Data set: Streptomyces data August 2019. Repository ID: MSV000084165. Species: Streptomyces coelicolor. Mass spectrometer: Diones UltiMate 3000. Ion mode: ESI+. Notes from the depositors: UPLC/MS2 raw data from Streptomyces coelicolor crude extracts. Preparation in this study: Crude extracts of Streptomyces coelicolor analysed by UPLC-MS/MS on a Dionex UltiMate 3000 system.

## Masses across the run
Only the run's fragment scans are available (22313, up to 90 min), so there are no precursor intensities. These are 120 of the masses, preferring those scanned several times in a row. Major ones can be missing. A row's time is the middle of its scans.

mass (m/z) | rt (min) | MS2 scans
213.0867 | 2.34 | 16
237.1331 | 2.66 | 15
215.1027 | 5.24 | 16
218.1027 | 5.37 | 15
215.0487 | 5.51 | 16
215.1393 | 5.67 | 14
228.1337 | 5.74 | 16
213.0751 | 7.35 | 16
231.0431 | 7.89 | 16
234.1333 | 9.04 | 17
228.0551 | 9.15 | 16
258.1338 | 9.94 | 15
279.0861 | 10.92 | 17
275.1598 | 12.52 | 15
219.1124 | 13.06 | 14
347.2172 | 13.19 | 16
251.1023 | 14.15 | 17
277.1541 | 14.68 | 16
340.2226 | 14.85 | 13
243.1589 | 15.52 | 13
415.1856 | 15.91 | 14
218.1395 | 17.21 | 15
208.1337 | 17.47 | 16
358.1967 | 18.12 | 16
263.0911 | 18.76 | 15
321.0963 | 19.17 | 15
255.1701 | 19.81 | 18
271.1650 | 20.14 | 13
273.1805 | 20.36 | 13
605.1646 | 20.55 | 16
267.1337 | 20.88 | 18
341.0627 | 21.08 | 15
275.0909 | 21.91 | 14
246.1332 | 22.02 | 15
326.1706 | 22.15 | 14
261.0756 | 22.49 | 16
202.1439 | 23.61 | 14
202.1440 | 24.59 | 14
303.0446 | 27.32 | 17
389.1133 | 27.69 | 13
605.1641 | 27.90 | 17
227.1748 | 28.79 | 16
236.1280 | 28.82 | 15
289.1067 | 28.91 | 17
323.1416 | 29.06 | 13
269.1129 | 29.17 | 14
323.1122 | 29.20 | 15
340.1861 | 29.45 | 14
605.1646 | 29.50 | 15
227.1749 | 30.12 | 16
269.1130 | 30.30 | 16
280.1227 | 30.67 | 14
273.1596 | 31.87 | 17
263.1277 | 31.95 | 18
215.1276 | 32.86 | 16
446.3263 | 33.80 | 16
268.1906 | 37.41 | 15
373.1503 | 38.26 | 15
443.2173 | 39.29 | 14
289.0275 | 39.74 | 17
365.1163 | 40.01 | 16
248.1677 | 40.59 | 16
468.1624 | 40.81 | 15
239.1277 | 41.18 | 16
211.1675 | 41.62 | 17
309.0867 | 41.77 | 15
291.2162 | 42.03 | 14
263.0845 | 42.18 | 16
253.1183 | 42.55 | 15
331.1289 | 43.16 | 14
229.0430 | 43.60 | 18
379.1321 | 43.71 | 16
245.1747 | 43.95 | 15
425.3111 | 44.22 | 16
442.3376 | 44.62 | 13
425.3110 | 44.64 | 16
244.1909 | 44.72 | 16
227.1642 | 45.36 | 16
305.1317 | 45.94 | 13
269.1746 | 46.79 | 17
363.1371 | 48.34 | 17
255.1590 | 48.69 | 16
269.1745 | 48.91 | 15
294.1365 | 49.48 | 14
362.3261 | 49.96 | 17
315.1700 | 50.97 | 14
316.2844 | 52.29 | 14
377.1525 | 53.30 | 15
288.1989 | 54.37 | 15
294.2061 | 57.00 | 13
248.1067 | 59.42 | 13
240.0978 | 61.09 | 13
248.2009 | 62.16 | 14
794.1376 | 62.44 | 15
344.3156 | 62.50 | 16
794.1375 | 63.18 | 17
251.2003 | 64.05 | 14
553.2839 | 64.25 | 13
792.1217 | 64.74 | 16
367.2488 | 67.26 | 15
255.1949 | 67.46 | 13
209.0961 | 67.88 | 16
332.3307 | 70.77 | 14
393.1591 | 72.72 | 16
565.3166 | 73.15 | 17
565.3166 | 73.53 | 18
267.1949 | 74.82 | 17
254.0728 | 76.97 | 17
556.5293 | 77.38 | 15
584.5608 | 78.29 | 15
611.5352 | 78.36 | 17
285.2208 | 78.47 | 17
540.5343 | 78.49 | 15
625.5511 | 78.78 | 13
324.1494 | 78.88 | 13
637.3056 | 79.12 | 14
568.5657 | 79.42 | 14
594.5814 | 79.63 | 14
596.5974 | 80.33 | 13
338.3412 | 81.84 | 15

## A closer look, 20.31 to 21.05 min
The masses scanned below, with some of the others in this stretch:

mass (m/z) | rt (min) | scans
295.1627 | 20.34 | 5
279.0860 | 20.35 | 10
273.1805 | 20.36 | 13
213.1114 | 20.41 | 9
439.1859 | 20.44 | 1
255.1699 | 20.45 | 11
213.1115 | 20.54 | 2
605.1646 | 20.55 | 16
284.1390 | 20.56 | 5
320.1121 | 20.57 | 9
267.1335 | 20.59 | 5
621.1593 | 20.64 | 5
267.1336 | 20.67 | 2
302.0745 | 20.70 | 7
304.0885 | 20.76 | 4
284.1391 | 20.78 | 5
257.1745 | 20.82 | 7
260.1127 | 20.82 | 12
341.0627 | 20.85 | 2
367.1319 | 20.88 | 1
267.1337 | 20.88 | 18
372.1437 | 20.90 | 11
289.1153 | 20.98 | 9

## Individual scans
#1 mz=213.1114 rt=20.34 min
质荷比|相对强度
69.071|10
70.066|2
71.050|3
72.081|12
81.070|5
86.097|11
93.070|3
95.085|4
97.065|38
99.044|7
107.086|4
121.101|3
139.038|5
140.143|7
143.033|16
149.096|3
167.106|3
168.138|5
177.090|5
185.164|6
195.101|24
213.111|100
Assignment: Neutral losses: H2O to 195.101, 2 H2O to 177.090. By mass alone: 121.101 C9H13+, 107.086 C8H11+, 99.044 C5H7O2+, 97.065 C6H9O+, 95.085 C7H11+, 93.070 C7H9+, 81.070 C6H9+, 72.081 C4H10N+, 71.050 C4H7O+, 70.066 C4H8N+, 69.071 C5H9+.

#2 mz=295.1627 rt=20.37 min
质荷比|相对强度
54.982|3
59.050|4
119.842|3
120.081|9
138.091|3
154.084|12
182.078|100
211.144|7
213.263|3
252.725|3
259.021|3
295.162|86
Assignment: C13H24N2NaO4+; most likely C13H24N2O4 as [M+Na]+. No structure assigned. (p = 0.94).
Peaks: 295.162 precursor; 211.144 C11H19N2O2+ (C2H5NaO2 lost); 182.078 C7H13NNaO3+; 154.084 C6H13NNaO2+; 120.081 C8H10N+

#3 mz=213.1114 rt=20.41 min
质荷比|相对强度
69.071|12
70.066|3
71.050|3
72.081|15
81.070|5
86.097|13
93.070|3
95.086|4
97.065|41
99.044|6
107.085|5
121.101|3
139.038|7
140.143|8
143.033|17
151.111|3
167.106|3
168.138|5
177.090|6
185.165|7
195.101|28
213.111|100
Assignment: Neutral losses: H2O to 195.101, 2 H2O to 177.090. By mass alone: 121.101 C9H13+, 107.085 C8H11+, 99.044 C5H7O2+, 97.065 C6H9O+, 95.086 C7H11+, 93.070 C7H9+, 81.070 C6H9+, 72.081 C4H10N+, 71.050 C4H7O+, 70.066 C4H8N+, 69.071 C5H9+.

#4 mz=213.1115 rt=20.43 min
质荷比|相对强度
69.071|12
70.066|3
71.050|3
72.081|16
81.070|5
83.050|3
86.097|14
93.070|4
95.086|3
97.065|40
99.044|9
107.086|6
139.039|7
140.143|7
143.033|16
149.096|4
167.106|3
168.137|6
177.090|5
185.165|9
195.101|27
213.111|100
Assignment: Neutral losses: H2O to 195.101, 2 H2O to 177.090. By mass alone: 107.086 C8H11+, 99.044 C5H7O2+, 97.065 C6H9O+, 95.086 C7H11+, 93.070 C7H9+, 83.050 C5H7O+, 81.070 C6H9+, 72.081 C4H10N+, 71.050 C4H7O+, 70.066 C4H8N+, 69.071 C5H9+.

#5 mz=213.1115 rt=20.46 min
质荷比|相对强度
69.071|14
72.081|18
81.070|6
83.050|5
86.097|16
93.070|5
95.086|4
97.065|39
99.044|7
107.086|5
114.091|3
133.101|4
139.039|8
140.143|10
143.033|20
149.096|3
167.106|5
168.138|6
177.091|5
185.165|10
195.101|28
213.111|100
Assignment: Neutral losses: H2O to 195.101, 2 H2O to 177.091, CH2O2 to 167.106. By mass alone: 139.039 C7H7O3+, 133.101 C10H13+, 107.086 C8H11+, 99.044 C5H7O2+, 97.065 C6H9O+, 95.086 C7H11+, 93.070 C7H9+, 83.050 C5H7O+, 81.070 C6H9+, 72.081 C4H10N+, 69.071 C5H9+.

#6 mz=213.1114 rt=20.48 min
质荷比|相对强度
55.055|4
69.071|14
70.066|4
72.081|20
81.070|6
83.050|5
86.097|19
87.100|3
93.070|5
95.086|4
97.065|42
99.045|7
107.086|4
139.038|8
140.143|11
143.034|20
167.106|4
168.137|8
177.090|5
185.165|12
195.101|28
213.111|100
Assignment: Neutral losses: H2O to 195.101, 2 H2O to 177.090. By mass alone: 107.086 C8H11+, 99.045 C5H7O2+, 97.065 C6H9O+, 95.086 C7H11+, 93.070 C7H9+, 83.050 C5H7O+, 81.070 C6H9+, 72.081 C4H10N+, 70.066 C4H8N+, 69.071 C5H9+, 55.055 C4H7+.

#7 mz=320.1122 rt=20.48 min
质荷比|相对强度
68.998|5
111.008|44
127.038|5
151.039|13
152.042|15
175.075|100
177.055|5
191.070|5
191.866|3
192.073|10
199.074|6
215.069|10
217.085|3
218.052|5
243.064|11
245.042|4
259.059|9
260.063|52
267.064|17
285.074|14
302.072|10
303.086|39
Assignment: C16H18NO6+; most likely C16H14O6 as [M+NH4]+. No structure assigned. A better scan would help confirm this. (p = 0.90).
Structure candidates for C16H14O6 [M+NH4]+, most likely first: 0.19 CC1(O)CC(=O)c2c(Cc3cc(O)cc(=O)o3)cccc2O1; 0.15 EM18, CC1(O)CC(=O)c2c(O)cccc2C1c1cc(=O)cc(O)o1; 0.66 other
Peaks: 303.086 C16H15O6+ (NH3 lost); 285.074 C16H13O5+ (H2O + NH3 lost); 267.064 C16H11O4+ (2 H2O + NH3 lost); 259.059 C14H11O5+ (C2H7NO lost); 243.064 C14H11O4+ (C2H7NO2 lost); 215.069 C13H11O3+; 199.074 C13H11O2+; 191.070 C11H11O3+; 177.055 C10H9O3+; 175.075 C11H11O2+; 151.039 C8H7O3+; 127.038 C6H7O3+; 111.008 C5H3O3+; 68.998 C3HO2+

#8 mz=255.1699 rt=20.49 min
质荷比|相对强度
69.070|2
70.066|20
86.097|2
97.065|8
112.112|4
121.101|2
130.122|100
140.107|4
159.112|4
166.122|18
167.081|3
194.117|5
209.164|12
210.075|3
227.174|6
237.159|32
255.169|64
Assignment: C13H23N2O3+; most likely C13H22N2O3 as [M+H]+. No structure assigned. (p = 0.77).
Peaks: 255.169 precursor; 237.159 C13H21N2O2+ (H2O lost); 227.174 C12H23N2O2+ (CO lost); 209.164 C12H21N2O+ (CH2O2 lost); 194.117 C11H16NO2+ (C2H7NO lost); 166.122 C10H16NO+ (C3H7NO2 lost); 140.107 C8H14NO+; 130.122 C7H16NO+; 97.065 C6H9O+; 70.066 C4H8N+

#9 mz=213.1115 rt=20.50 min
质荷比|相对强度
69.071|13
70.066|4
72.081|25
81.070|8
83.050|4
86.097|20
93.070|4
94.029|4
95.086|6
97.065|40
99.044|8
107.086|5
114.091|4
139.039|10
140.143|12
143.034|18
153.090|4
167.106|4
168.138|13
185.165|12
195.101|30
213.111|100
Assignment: Neutral losses: H2O to 195.101, CH2O2 to 167.106. By mass alone: 107.086 C8H11+, 99.044 C5H7O2+, 97.065 C6H9O+, 95.086 C7H11+, 93.070 C7H9+, 83.050 C5H7O+, 81.070 C6H9+, 72.081 C4H10N+, 70.066 C4H8N+, 69.071 C5H9+.

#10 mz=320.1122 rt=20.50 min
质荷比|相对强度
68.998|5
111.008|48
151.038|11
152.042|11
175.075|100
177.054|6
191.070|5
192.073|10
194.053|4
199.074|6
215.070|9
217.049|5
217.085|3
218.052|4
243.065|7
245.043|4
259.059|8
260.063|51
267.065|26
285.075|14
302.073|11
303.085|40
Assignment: C16H18NO6+; most likely C16H14O6 as [M+NH4]+. No structure assigned. A better scan would help confirm this. (p = 0.89).
Structure candidates for C16H14O6 [M+NH4]+, most likely first: 0.19 CC1(O)CC(=O)c2c(Cc3cc(O)cc(=O)o3)cccc2O1; 0.15 EM18, CC1(O)CC(=O)c2c(O)cccc2C1c1cc(=O)cc(O)o1; 0.66 other
Peaks: 303.085 C16H15O6+ (NH3 lost); 285.075 C16H13O5+ (H2O + NH3 lost); 267.065 C16H11O4+ (2 H2O + NH3 lost); 259.059 C14H11O5+ (C2H7NO lost); 243.065 C14H11O4+ (C2H7NO2 lost); 217.049 C12H9O4+; 215.070 C13H11O3+; 199.074 C13H11O2+; 191.070 C11H11O3+; 177.054 C10H9O3+; 175.075 C11H11O2+; 151.038 C8H7O3+; 111.008 C5H3O3+; 68.998 C3HO2+

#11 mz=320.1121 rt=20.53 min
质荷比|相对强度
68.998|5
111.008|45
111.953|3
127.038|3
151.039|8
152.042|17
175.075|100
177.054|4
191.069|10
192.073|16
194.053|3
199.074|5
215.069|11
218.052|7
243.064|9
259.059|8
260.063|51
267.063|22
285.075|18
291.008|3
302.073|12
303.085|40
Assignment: C16H18NO6+; most likely C16H14O6 as [M+NH4]+. No structure assigned. (p = 0.78).
Structure candidates for C16H14O6 [M+NH4]+, most likely first: 0.11 EM18, CC1(O)CC(=O)c2c(O)cccc2C1c1cc(=O)cc(O)o1; 0.10 CC1(O)CC(=O)c2c(Cc3cc(O)cc(=O)o3)cccc2O1; 0.04 Mutactin, Cc1cc(O)c2c(c1-c1cc(O)cc(=O)o1)CC(O)CC2=O; 0.75 other
Peaks: 303.085 C16H15O6+ (NH3 lost); 285.075 C16H13O5+ (H2O + NH3 lost); 267.063 C16H11O4+ (2 H2O + NH3 lost); 259.059 C14H11O5+ (C2H7NO lost); 243.064 C14H11O4+ (C2H7NO2 lost); 215.069 C13H11O3+; 199.074 C13H11O2+; 191.069 C11H11O3+; 175.075 C11H11O2+; 151.039 C8H7O3+; 111.008 C5H3O3+; 68.998 C3HO2+

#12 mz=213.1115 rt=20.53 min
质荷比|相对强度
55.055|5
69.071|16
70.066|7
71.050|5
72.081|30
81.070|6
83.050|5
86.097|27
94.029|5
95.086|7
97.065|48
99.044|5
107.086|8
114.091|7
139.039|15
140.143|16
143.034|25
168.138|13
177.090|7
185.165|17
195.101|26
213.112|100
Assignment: Neutral losses: H2O to 195.101, 2 H2O to 177.090. By mass alone: 139.039 C7H7O3+, 107.086 C8H11+, 99.044 C5H7O2+, 97.065 C6H9O+, 95.086 C7H11+, 83.050 C5H7O+, 81.070 C6H9+, 72.081 C4H10N+, 71.050 C4H7O+, 70.066 C4H8N+, 69.071 C5H9+.

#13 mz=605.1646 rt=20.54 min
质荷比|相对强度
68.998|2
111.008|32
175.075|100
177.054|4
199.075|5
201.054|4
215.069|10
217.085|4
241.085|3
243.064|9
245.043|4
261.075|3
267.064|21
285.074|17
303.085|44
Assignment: Comes out with scan 7, and together they fit one molecule, C16H14O6, as [M+NH4]+ there and [2M+H]+ here. So this ion is probably C32H29O12+.
Peaks: 303.085 C16H15O6+; 285.074 C16H13O5+; 267.064 C16H11O4+; 243.064 C14H11O4+; 215.069 C13H11O3+; 199.075 C13H11O2+; 175.075 C11H11O2+; 111.008 C5H3O3+

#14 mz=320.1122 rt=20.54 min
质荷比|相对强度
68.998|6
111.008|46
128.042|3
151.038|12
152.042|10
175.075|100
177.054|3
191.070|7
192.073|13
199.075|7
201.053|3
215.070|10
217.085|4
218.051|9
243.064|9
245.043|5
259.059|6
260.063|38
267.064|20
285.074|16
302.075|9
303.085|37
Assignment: C16H18NO6+; most likely C16H14O6 as [M+NH4]+. No structure assigned. (p = 0.78).
Structure candidates for C16H14O6 [M+NH4]+, most likely first: 0.11 EM18, CC1(O)CC(=O)c2c(O)cccc2C1c1cc(=O)cc(O)o1; 0.10 CC1(O)CC(=O)c2c(Cc3cc(O)cc(=O)o3)cccc2O1; 0.04 Mutactin, Cc1cc(O)c2c(c1-c1cc(O)cc(=O)o1)CC(O)CC2=O; 0.75 other
Peaks: 303.085 C16H15O6+ (NH3 lost); 285.074 C16H13O5+ (H2O + NH3 lost); 267.064 C16H11O4+ (2 H2O + NH3 lost); 259.059 C14H11O5+ (C2H7NO lost); 245.043 C13H9O5+ (C3H9NO lost); 243.064 C14H11O4+ (C2H7NO2 lost); 217.085 C13H13O3+; 215.070 C13H11O3+; 199.075 C13H11O2+; 191.070 C11H11O3+; 175.075 C11H11O2+; 151.038 C8H7O3+; 111.008 C5H3O3+; 68.998 C3HO2+

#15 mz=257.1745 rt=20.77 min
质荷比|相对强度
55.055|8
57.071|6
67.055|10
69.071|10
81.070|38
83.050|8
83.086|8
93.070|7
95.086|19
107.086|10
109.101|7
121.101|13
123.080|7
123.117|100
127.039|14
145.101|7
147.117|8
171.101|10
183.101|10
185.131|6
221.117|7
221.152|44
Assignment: C14H25O4+; most likely C14H24O4 as [M+H]+. No structure assigned. (p = 0.93).
Peaks: 221.152 C14H21O2+ (2 H2O lost); 185.131 C14H17+; 183.101 C10H15O3+ (C4H10O lost); 171.101 C9H15O3+ (C5H10O lost); 147.117 C11H15+; 145.101 C11H13+; 127.039 C6H7O3+; 123.117 C9H15+; 123.080 C8H11O+; 121.101 C9H13+; 109.101 C8H13+; 107.086 C8H11+; 95.086 C7H11+; 93.070 C7H9+; 83.086 C6H11+; 83.050 C5H7O+; 81.070 C6H9+; 69.071 C5H9+; 67.055 C5H7+; 57.071 C4H9+; 55.055 C4H7+

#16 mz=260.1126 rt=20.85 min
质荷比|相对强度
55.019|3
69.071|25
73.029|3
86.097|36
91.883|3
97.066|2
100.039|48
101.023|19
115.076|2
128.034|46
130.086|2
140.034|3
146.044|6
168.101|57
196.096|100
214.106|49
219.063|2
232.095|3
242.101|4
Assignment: C11H18NO6+; most likely C11H17NO6 as [M+H]+. No structure assigned. (p = 0.99). Class: Carboxylic acids and derivatives.
Structure candidates for C11H17NO6 [M+H]+, most likely first: 0.19 CCC(C)C(NC(=O)C(=O)CCC(=O)O)C(=O)O (in silico); 0.81 other
Peaks: 242.101 C11H16NO5+ (H2O lost); 214.106 C10H16NO4+ (CH2O2 lost); 196.096 C10H14NO3+ (CH2O2 + H2O lost); 168.101 C9H14NO2+ (C2H4O4 lost); 146.044 C5H8NO4+; 128.034 C5H6NO3+; 101.023 C4H5O3+; 100.039 C4H6NO2+; 86.097 C5H12N+; 69.071 C5H9+

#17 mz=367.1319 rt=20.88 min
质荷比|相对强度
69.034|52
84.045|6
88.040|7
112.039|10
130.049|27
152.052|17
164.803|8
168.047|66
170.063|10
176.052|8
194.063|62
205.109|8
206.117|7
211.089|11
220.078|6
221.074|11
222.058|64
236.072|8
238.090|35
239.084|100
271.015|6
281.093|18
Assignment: C17H23N2O5S+; most likely C17H22N2O5S as [M+H]+. No structure assigned. (p = 0.93).
Peaks: 281.093 C13H17N2O3S+ (C4H6O2 lost); 239.084 C11H15N2O2S+; 238.090 C12H16NO2S+; 236.072 C12H14NO2S+; 222.058 C11H12NO2S+; 221.074 C11H13N2OS+; 220.078 C12H14NOS+; 211.089 C10H15N2OS+; 206.117 C12H16NO2+; 194.063 C10H12NOS+; 176.052 C10H10NS+; 170.063 C8H12NOS+; 168.047 C8H10NOS+; 152.052 C8H10NS+; 130.049 C5H8NO3+; 112.039 C5H6NO2+; 88.040 C3H6NO2+; 84.045 C4H6NO+; 69.034 C4H5O+

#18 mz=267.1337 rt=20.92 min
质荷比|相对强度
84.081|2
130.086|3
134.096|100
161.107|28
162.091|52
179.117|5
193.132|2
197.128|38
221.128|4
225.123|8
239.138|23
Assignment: C13H19N2O4+; most likely C13H18N2O4 as [M+H]+. No structure assigned. (p = 0.91).
Structure candidates for C13H18N2O4 [M+H]+, most likely first: 0.19 CC(=O)NC(CCCCn1cccc1C=O)C(=O)O (in silico); 0.81 other
Peaks: 239.138 C12H19N2O3+ (CO lost); 225.123 C11H17N2O3+ (C2H2O lost); 197.128 C10H17N2O2+ (C3H2O2 lost); 179.117 C10H15N2O+ (C3H4O3 lost); 162.091 C10H12NO+; 161.107 C10H13N2+; 134.096 C9H12N+

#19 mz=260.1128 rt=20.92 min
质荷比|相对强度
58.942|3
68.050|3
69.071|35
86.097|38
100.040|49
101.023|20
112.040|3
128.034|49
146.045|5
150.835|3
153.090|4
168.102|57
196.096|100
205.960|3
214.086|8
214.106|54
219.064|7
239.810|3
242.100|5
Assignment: C11H18NO6+; most likely C11H17NO6 as [M+H]+. No structure assigned. (p = 0.99).
Structure candidates for C11H17NO6 [M+H]+, most likely first: 0.19 CCC(C)C(NC(=O)C(=O)CCC(=O)O)C(=O)O (in silico); 0.81 other
Peaks: 242.100 C11H16NO5+ (H2O lost); 214.106 C10H16NO4+ (CH2O2 lost); 196.096 C10H14NO3+ (CH2O2 + H2O lost); 168.102 C9H14NO2+ (C2H4O4 lost); 153.090 C9H13O2+; 146.045 C5H8NO4+; 128.034 C5H6NO3+; 101.023 C4H5O3+; 100.040 C4H6NO2+; 86.097 C5H12N+; 69.071 C5H9+

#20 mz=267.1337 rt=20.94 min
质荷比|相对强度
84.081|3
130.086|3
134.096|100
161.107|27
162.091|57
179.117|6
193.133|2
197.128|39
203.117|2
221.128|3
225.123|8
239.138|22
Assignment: C13H19N2O4+; most likely C13H18N2O4 as [M+H]+. No structure assigned. (p = 0.91).
Structure candidates for C13H18N2O4 [M+H]+, most likely first: 0.19 CC(=O)NC(CCCCn1cccc1C=O)C(=O)O (in silico); 0.81 other
Peaks: 239.138 C12H19N2O3+ (CO lost); 225.123 C11H17N2O3+ (C2H2O lost); 197.128 C10H17N2O2+ (C3H2O2 lost); 179.117 C10H15N2O+ (C3H4O3 lost); 162.091 C10H12NO+; 161.107 C10H13N2+; 134.096 C9H12N+

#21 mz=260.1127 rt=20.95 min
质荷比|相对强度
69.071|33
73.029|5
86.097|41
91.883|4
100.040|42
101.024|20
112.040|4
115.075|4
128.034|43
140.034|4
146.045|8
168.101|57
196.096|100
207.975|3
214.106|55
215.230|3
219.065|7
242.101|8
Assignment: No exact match. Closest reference: 2-(3-carboxypropanoylamino)-3-methylpentanoic acid, CCC(C)C(N=C(O)CCC(=O)O)C(=O)O ([M+H]+ 232.1179), shifted by +27.9949 (+CO). So [M+H]+ of C11H17NO6. The scaffold is a hypothesis.
Peaks: 242.101 C11H16NO5+ (H2O lost); 214.106 C10H16NO4+ (CH2O2 lost); 196.096 C10H14NO3+ (CH2O2 + H2O lost); 168.101 C9H14NO2+ (C2H4O4 lost); 146.045 C5H8NO4+; 128.034 C5H6NO3+; 115.075 C6H11O2+; 112.040 C5H6NO2+; 101.024 C4H5O3+; 100.040 C4H6NO2+; 86.097 C5H12N+; 73.029 C3H5O2+; 69.071 C5H9+

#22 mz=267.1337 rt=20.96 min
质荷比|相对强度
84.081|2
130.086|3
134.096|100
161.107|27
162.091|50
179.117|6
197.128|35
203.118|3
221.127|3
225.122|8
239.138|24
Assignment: C13H19N2O4+; most likely C13H18N2O4 as [M+H]+. No structure assigned. (p = 0.91). Class: Carboxylic acids and derivatives.
Structure candidates for C13H18N2O4 [M+H]+, most likely first: 0.19 CC(=O)NC(CCCCn1cccc1C=O)C(=O)O (in silico); 0.81 other
Peaks: 239.138 C12H19N2O3+ (CO lost); 225.122 C11H17N2O3+ (C2H2O lost); 197.128 C10H17N2O2+ (C3H2O2 lost); 179.117 C10H15N2O+ (C3H4O3 lost); 162.091 C10H12NO+; 161.107 C10H13N2+; 134.096 C9H12N+

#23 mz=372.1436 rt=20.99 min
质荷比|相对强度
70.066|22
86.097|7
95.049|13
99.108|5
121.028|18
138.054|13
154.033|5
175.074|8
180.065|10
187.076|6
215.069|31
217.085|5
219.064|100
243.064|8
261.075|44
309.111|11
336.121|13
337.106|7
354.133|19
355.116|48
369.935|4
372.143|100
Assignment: C20H22NO6+; most likely C20H21NO6 as [M+H]+. No structure assigned. (p = 0.77).
Peaks: 372.143 precursor; 355.116 C20H19O6+ (NH3 lost); 354.133 C20H20NO5+ (H2O lost); 337.106 C20H17O5+ (H2O + NH3 lost); 336.121 C20H18NO4+ (2 H2O lost); 309.111 C19H17O4+ (CH5NO2 lost); 261.075 C14H13O5+; 243.064 C14H11O4+; 219.064 C12H11O4+; 217.085 C13H13O3+; 215.069 C13H11O3+; 187.076 C12H11O2+; 180.065 C9H10NO3+; 175.074 C11H11O2+; 138.054 C7H8NO2+; 121.028 C7H5O2+; 95.049 C6H7O+; 86.097 C5H12N+; 70.066 C4H8N+

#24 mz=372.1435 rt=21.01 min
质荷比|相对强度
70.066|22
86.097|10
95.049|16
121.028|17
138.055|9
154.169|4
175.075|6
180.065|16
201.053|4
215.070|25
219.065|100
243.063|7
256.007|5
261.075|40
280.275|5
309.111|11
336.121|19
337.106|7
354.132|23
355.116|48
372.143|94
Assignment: C20H22NO6+; most likely C20H21NO6 as [M+H]+. No structure assigned. (p = 0.77).
Peaks: 372.143 precursor; 355.116 C20H19O6+ (NH3 lost); 354.132 C20H20NO5+ (H2O lost); 337.106 C20H17O5+ (H2O + NH3 lost); 336.121 C20H18NO4+ (2 H2O lost); 309.111 C19H17O4+ (CH5NO2 lost); 261.075 C14H13O5+; 219.065 C12H11O4+; 215.070 C13H11O3+; 201.053 C12H9O3+; 180.065 C9H10NO3+; 175.075 C11H11O2+; 138.055 C7H8NO2+; 121.028 C7H5O2+; 95.049 C6H7O+; 86.097 C5H12N+; 70.066 C4H8N+

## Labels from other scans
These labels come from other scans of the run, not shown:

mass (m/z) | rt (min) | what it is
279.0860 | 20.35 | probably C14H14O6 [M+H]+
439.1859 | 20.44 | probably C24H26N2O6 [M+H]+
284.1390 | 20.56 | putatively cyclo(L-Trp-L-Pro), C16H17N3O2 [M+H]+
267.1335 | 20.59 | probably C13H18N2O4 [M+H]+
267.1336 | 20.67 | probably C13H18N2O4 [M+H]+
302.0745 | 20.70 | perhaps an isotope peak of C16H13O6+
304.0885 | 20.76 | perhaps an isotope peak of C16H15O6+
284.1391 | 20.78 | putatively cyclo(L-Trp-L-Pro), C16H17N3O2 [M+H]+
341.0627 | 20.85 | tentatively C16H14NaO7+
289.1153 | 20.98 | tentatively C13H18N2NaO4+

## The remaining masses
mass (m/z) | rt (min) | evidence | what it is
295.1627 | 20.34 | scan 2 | probably C13H24N2O4 [M+Na]+
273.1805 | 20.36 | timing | probably [M+H]+ of the molecule that gives 295.1627 (C13H24N2O4)
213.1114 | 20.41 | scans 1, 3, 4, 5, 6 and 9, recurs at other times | unassigned (perhaps background, or a peak's tail)
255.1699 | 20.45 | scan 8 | probably C13H22N2O3 [M+H]+
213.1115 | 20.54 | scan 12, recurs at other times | unassigned (perhaps background, or a peak's tail)
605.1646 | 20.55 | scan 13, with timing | probably [2M+H]+ of the molecule that gives 320.1121 (C16H14O6)
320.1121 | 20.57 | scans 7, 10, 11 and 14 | probably C16H14O6 [M+NH4]+
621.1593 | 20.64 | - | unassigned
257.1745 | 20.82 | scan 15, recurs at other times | probably C14H24O4 [M+H]+ (perhaps background, or a peak's tail)
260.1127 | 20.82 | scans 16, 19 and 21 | probably C11H17NO6 [M+H]+
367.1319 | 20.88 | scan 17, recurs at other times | probably C17H22N2O5S [M+H]+ (perhaps background, or a peak's tail)
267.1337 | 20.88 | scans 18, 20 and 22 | probably C13H18N2O4 [M+H]+
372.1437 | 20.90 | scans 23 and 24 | probably C20H21NO6 [M+H]+

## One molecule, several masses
- At 20.34 min, 2 masses probably come from one molecule, C13H24N2O4: 295.1627 [M+Na]+ and 273.1805 [M+H]+.
- At 20.57 min, 2 masses probably come from one molecule, C16H14O6: 320.1121 [M+NH4]+ and 605.1646 [2M+H]+.